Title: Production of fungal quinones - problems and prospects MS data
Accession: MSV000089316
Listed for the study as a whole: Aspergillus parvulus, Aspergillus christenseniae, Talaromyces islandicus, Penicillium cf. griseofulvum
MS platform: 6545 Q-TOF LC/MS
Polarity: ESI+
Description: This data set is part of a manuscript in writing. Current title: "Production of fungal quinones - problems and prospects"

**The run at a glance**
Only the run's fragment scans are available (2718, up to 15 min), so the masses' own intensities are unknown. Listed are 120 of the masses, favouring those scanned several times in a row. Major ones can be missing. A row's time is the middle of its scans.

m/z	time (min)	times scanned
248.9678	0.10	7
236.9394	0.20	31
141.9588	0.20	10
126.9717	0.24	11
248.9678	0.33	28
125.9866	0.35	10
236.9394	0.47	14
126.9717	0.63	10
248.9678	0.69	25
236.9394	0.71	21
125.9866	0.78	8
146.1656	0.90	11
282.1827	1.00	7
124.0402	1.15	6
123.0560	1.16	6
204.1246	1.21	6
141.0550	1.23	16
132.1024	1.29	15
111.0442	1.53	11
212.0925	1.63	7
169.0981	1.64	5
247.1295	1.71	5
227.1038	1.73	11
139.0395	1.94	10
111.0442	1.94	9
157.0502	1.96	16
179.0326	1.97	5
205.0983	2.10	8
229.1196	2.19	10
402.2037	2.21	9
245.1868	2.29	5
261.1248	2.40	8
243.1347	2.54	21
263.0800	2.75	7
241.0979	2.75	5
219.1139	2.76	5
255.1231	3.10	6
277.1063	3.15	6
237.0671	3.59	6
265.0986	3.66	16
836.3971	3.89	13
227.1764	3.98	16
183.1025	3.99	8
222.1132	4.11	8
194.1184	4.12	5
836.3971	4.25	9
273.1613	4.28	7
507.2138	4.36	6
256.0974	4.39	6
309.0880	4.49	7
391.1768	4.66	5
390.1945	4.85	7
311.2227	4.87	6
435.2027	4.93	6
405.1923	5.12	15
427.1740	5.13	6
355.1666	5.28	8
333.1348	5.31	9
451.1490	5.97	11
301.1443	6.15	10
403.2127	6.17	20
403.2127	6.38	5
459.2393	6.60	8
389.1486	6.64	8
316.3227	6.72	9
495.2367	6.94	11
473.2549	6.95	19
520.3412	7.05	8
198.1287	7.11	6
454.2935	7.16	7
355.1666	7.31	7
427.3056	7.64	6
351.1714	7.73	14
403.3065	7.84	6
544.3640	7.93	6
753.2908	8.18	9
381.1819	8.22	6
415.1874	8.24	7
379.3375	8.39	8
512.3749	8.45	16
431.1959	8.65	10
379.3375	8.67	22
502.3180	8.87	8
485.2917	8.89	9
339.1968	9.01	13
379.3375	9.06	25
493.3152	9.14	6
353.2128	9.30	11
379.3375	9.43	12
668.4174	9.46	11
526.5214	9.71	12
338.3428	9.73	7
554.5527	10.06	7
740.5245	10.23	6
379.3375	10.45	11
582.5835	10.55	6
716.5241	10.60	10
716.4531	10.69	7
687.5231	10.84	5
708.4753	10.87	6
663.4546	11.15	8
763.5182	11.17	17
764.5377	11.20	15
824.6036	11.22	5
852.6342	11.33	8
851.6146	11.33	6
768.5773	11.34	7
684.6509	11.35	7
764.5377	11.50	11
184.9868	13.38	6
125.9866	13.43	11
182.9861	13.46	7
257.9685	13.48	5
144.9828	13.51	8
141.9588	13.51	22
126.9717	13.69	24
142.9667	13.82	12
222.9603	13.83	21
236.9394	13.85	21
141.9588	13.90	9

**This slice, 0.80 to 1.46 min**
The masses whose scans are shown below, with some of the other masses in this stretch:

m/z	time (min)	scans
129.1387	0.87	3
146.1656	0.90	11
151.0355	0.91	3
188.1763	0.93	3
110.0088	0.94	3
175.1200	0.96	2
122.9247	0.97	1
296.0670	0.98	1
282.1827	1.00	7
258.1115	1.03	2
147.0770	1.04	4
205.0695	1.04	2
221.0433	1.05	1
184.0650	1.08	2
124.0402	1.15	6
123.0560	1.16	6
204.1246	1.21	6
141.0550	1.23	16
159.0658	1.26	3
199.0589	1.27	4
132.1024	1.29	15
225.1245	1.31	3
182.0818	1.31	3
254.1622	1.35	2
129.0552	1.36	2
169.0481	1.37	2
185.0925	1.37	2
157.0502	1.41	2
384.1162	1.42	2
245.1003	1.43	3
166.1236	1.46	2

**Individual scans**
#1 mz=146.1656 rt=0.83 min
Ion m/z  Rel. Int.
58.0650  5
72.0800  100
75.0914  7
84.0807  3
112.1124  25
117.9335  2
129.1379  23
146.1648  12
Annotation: C7H19N3, seen as [M+H]+. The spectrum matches spermidine, NCCCCNCCCN (MSI level 2).
Peaks: 146.1648: precursor; 129.1379: C7H17N2+; 75.0914: C3H11N2+; 72.0800: C4H10N+ (piece *CCCCN); 58.0650: C3H8N+

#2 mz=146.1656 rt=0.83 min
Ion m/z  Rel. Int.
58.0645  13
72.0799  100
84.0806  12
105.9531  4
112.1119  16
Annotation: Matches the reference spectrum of spermidine. Formula C7H19N3, ion [M+H]+, structure NCCCCNCCCN.
Peaks: 72.0799: C4H10N+ (piece *CCCCN); 58.0645: C3H8N+

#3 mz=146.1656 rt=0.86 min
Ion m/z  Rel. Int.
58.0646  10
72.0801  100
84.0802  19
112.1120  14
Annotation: C7H19N3, seen as [M+H]+; assigned to spermidine, NCCCCNCCCN. Estimated probability 0.94.
Peaks: 72.0801: C4H10N+ (piece *CCCCN); 58.0646: C3H8N+
Candidates for C7H19N3 [M+H]+, with the chance of each: spermidine, NCCCCNCCCN (0.94); none of these (0.06)

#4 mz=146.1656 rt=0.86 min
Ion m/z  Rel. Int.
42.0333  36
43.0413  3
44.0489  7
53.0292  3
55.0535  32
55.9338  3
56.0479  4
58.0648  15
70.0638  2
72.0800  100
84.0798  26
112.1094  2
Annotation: Neutral formula C7H19N3 ([M+H]+); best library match spermidine, SMILES NCCCCNCCCN. Isomers are not excluded. Class: Organic nitrogen compounds > Organonitrogen compounds.
Peaks: 72.0800: C4H10N+ (piece *CCCCN); 70.0638: C4H8N+; 58.0648: C3H8N+; 55.0535: C4H7+; 44.0489: C2H6N+; 42.0333: C2H4N+

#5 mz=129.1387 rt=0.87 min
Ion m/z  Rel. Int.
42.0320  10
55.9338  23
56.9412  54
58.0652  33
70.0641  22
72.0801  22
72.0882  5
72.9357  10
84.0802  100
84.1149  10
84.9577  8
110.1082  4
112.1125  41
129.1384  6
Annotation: Elutes with scan 1, and together they fit one molecule, C7H19N3, as [M+H]+ there and [M+H-NH3]+ here. The ion is then C7H17N2+.
Peaks: 129.1384: precursor; 112.1125: C7H14N+; 84.0802: C5H10N+; 72.0801: C4H10N+; 70.0641: C4H8N+; 58.0652: C3H8N+
Candidates for C7H16N2 [M+H]+, with the chance of each: 3-pyrrolidin-1-ylpropan-1-amine, NCCCN1CCCC1 (0.11); N'-[(Z)-but-1-enyl]propane-1,3-diamine, CCC=CNCCCN (0.04); none of these (0.85)

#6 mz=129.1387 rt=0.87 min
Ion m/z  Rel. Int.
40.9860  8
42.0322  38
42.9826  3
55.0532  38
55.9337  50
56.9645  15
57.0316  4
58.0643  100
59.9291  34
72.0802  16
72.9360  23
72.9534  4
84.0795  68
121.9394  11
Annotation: Comes out with scan 1, and together they fit one molecule, C7H19N3, as [M+H]+ there and [M+H-NH3]+ here. That would make the ion C7H17N2+.
Peaks: 84.0795: C5H10N+; 72.0802: C4H10N+; 58.0643: C3H8N+; 55.0532: C4H7+

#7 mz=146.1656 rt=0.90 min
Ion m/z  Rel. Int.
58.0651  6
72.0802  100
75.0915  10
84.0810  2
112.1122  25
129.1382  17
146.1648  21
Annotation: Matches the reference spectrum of spermidine. Formula C7H19N3, ion [M+H]+, structure NCCCCNCCCN.
Peaks: 146.1648: precursor; 129.1382: C7H17N2+; 75.0915: C3H11N2+; 72.0802: C4H10N+ (piece *CCCCN); 58.0651: C3H8N+

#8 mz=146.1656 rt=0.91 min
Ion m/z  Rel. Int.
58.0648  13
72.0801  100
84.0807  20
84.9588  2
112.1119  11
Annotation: spermidine, C7H19N3, [M+H]+, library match (level 2). SMILES NCCCCNCCCN.
Peaks: 72.0801: C4H10N+ (piece *CCCCN); 58.0648: C3H8N+

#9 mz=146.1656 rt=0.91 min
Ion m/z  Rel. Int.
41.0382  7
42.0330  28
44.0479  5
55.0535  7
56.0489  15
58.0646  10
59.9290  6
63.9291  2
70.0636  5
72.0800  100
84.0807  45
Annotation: Putatively spermidine (C7H19N3, [M+H]+): NCCCCNCCCN. (Organic nitrogen compounds > Organonitrogen compounds).
Peaks: 72.0800: C4H10N+ (piece *CCCCN); 58.0646: C3H8N+; 56.0489: C3H6N+; 55.0535: C4H7+; 42.0330: C2H4N+; 41.0382: C3H5+

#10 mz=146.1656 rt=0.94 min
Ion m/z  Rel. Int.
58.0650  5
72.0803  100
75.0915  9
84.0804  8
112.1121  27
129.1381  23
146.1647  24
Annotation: Neutral formula C7H19N3 ([M+H]+); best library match spermidine, SMILES NCCCCNCCCN.
Peaks: 146.1647: precursor; 129.1381: C7H17N2+; 75.0915: C3H11N2+; 72.0803: C4H10N+ (piece *CCCCN); 58.0650: C3H8N+

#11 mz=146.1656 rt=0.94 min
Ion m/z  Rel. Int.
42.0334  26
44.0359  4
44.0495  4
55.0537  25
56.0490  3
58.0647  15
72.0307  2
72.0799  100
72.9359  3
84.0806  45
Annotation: [M+H]+, C7H19N3, NCCCCNCCCN, spermidine [level 2]. Belongs to Organic nitrogen compounds > Organonitrogen compounds.
Peaks: 72.0799: C4H10N+ (piece *CCCCN); 58.0647: C3H8N+; 56.0490: C3H6N+; 55.0537: C4H7+; 44.0495: C2H6N+; 42.0334: C2H4N+

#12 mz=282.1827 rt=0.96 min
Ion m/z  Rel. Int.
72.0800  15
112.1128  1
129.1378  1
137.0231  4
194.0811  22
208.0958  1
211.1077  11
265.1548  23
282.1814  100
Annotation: C14H24N3O3+; most likely C14H23N3O3 as [M+H]+. No structure assigned. Estimated probability 0.99. Class: Benzene and substituted derivatives.
Peaks: 282.1814: precursor; 265.1548: C14H21N2O3+; 211.1077: C10H15N2O3+; 194.0811: C10H12NO3+; 137.0231: C7H5O3+; 72.0800: C4H10N+

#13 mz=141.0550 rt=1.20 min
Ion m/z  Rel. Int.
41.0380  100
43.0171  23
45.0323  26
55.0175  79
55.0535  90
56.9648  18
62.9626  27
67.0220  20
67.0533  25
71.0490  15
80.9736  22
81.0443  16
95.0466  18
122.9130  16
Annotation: C7H9O3+; most likely C7H8O3 as [M+H]+. No structure assigned. Estimated probability 0.76.
Peaks: 71.0490: C4H7O+; 67.0533: C5H7+; 55.0535: C4H7+; 55.0175: C3H3O+; 45.0323: C2H5O+; 43.0171: C2H3O+; 41.0380: C3H5+

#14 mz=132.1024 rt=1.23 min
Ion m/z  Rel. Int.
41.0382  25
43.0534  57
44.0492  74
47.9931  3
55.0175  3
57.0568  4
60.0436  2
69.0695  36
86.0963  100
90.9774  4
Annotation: [M+H]+ of C6H13NO2; a weak lead is Isoleucine, CCC(C)C(N)C(=O)O or something close to it. Estimated probability 0.66. Class: Carboxylic acids and derivatives.
Peaks: 86.0963: C5H12N+; 69.0695: C5H9+; 44.0492: C2H6N+; 43.0534: C3H7+; 41.0382: C3H5+

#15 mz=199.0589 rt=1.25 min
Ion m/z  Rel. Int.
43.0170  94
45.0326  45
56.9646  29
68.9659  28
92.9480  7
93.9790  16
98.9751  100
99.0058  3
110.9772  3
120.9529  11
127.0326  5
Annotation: Tentative composition C7H12NaO5+. This ion alone may not settle the call. Much of the strong signal is not assigned to this ion.

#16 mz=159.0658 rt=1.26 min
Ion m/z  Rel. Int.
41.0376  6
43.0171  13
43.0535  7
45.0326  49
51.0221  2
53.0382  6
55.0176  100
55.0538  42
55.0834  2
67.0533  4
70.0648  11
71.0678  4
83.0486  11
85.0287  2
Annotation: Low-mass fragments fit 55.0538 C4H7+, 55.0176 C3H3O+, 53.0382 C4H5+, 45.0326 C2H5O+, 43.0535 C3H7+, 43.0171 C2H3O+, 41.0376 C3H5+.

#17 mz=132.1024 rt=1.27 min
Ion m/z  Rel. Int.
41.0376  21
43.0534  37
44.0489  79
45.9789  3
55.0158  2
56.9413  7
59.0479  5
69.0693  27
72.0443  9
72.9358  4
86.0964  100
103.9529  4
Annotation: [M+H]+ of C6H13NO2; a weak lead is Isoleucine, CCC(C)C(N)C(=O)O or something close to it. Estimated probability 0.65. Class: Carboxylic acids and derivatives.
Peaks: 86.0964: C5H12N+; 72.0443: C3H6NO+; 69.0693: C5H9+; 59.0479: C3H7O+; 44.0489: C2H6N+; 43.0534: C3H7+; 41.0376: C3H5+

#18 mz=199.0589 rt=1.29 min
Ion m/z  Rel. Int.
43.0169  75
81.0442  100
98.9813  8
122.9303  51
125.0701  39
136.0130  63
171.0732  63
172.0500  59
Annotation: Tentative composition C7H12NaO5+. This ion alone may not settle the call. Much of the strong signal is not assigned to this ion.

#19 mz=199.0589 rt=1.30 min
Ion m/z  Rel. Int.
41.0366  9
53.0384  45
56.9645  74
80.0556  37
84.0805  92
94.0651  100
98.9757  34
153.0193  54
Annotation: Low-mass fragments fit 94.0651 C6H8N+, 53.0384 C4H5+.

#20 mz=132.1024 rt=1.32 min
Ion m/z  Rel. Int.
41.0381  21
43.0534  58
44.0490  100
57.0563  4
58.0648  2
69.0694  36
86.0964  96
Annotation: [M+H]+ of C6H13NO2; a weak lead is Isoleucine, CCC(C)C(N)C(=O)O or something close to it. Estimated probability 0.66. Class: Carboxylic acids and derivatives.
Peaks: 86.0964: C5H12N+; 69.0694: C5H9+; 44.0490: C2H6N+; 43.0534: C3H7+; 41.0381: C3H5+

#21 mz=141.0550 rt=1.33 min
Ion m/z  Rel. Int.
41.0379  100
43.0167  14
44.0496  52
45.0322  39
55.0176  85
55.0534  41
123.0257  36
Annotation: C7H9O3+; most likely C7H8O3 as [M+H]+. No structure assigned. Estimated probability 0.73.
Peaks: 55.0534: C4H7+; 55.0176: C3H3O+; 45.0322: C2H5O+; 43.0167: C2H3O+; 41.0379: C3H5+

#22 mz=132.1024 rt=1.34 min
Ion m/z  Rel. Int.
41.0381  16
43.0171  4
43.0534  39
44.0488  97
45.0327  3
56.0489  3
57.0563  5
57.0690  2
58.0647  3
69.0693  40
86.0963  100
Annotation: [M+H]+ of C6H13NO2; a weak lead is Isoleucine, CCC(C)C(N)C(=O)O or something close to it. Estimated probability 0.66. Class: Carboxylic acids and derivatives.
Peaks: 86.0963: C5H12N+; 69.0693: C5H9+; 44.0488: C2H6N+; 43.0534: C3H7+; 43.0171: C2H3O+; 41.0381: C3H5+

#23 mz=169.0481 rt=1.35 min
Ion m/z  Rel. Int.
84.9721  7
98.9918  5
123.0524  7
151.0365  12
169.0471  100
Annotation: Tentative composition C6H10NaO4+. A better scan would help confirm this.

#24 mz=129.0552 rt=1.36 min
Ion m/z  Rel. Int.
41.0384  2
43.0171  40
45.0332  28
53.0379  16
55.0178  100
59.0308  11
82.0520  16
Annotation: C6H9O3+; most likely C6H8O3 as [M+H]+. No structure assigned. Estimated probability 0.77.
Peaks: 55.0178: C3H3O+; 53.0379: C4H5+; 45.0332: C2H5O+; 43.0171: C2H3O+

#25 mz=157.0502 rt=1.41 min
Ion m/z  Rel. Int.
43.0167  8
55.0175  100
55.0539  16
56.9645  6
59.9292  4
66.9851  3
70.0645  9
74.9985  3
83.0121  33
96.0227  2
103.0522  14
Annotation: C7H9O4+; most likely C7H8O4 as [M+H]+. No structure assigned. Estimated probability 0.86.
Peaks: 83.0121: C4H3O2+; 55.0539: C4H7+; 55.0175: C3H3O+; 43.0167: C2H3O+

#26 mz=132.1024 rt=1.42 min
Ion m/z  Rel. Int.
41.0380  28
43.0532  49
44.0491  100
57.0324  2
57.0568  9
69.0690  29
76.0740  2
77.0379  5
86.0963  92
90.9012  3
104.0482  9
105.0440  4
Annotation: [M+H]+ of C6H13NO2; a weak lead is Isoleucine, CCC(C)C(N)C(=O)O or something close to it. Estimated probability 0.66. Class: Carboxylic acids and derivatives.
Peaks: 86.0963: C5H12N+; 69.0690: C5H9+; 44.0491: C2H6N+; 43.0532: C3H7+; 41.0380: C3H5+

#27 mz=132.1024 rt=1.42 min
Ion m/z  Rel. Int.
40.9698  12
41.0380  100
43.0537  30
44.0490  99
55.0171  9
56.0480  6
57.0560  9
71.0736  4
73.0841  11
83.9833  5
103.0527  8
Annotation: [M+H]+ of C6H13NO2; a weak lead is Leucine, CC(C)CC(N)C(=O)O or something close to it. Estimated probability 0.57. Class: Carboxylic acids and derivatives.
Peaks: 55.0171: C3H3O+; 44.0490: C2H6N+; 43.0537: C3H7+; 41.0380: C3H5+

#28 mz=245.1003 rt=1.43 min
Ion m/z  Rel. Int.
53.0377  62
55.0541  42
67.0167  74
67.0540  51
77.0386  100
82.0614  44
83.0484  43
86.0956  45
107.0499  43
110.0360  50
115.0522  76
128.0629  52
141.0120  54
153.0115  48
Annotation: Low-mass fragments fit 86.0956 C5H12N+, 77.0386 C6H5+, 67.0540 C5H7+, 55.0541 C4H7+. Often a marker: 86.0956 (leucine or isoleucine immonium); isomers are possible.

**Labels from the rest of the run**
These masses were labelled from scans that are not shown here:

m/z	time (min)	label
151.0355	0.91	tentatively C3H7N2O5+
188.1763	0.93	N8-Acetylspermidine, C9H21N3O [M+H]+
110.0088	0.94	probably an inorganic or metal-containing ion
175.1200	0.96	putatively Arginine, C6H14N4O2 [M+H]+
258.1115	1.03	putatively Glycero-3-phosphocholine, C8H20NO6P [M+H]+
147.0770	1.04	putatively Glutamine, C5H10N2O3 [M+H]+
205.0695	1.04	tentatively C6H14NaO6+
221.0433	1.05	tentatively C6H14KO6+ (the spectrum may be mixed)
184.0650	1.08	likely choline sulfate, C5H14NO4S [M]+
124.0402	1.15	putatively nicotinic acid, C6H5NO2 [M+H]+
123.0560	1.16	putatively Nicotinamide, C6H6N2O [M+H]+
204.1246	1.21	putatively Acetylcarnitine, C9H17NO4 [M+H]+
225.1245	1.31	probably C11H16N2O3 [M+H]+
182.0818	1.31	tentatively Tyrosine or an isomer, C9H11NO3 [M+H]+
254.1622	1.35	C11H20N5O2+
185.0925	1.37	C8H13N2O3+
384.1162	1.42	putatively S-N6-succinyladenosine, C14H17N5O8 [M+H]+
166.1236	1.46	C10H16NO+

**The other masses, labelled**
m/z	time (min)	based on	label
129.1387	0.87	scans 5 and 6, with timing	probably [M+H-NH3]+ of the molecule that gives 146.1656 (putatively spermidine)
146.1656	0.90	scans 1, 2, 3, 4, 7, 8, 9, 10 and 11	putatively spermidine, C7H19N3 [M+H]+
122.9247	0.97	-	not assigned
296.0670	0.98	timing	probably [M+K]+ of the molecule that gives 258.1115 (putatively Glycero-3-phosphocholine)
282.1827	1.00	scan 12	probably C14H23N3O3 [M+H]+
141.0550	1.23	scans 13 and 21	probably C7H8O3 [M+H]+
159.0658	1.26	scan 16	not assigned
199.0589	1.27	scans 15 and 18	tentatively C7H12NaO5+ (the spectrum may be mixed)
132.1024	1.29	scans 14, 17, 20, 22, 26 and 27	tentatively Isoleucine or an isomer, C6H13NO2 [M+H]+
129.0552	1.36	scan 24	probably C6H8O3 [M+H]+
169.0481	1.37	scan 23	tentatively C6H10NaO4+
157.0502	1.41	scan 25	probably C7H8O4 [M+H]+
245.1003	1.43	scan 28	not assigned

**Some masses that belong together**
- At 0.90 min, 2 masses probably come from one molecule, putatively spermidine (C7H19N3): 146.1656 [M+H]+ and 129.1387 [M+H-NH3]+.
- At 1.03 min, 2 masses probably come from one molecule, putatively Glycero-3-phosphocholine (C8H20NO6P): 258.1115 [M+H]+ and 296.0670 [M+K]+.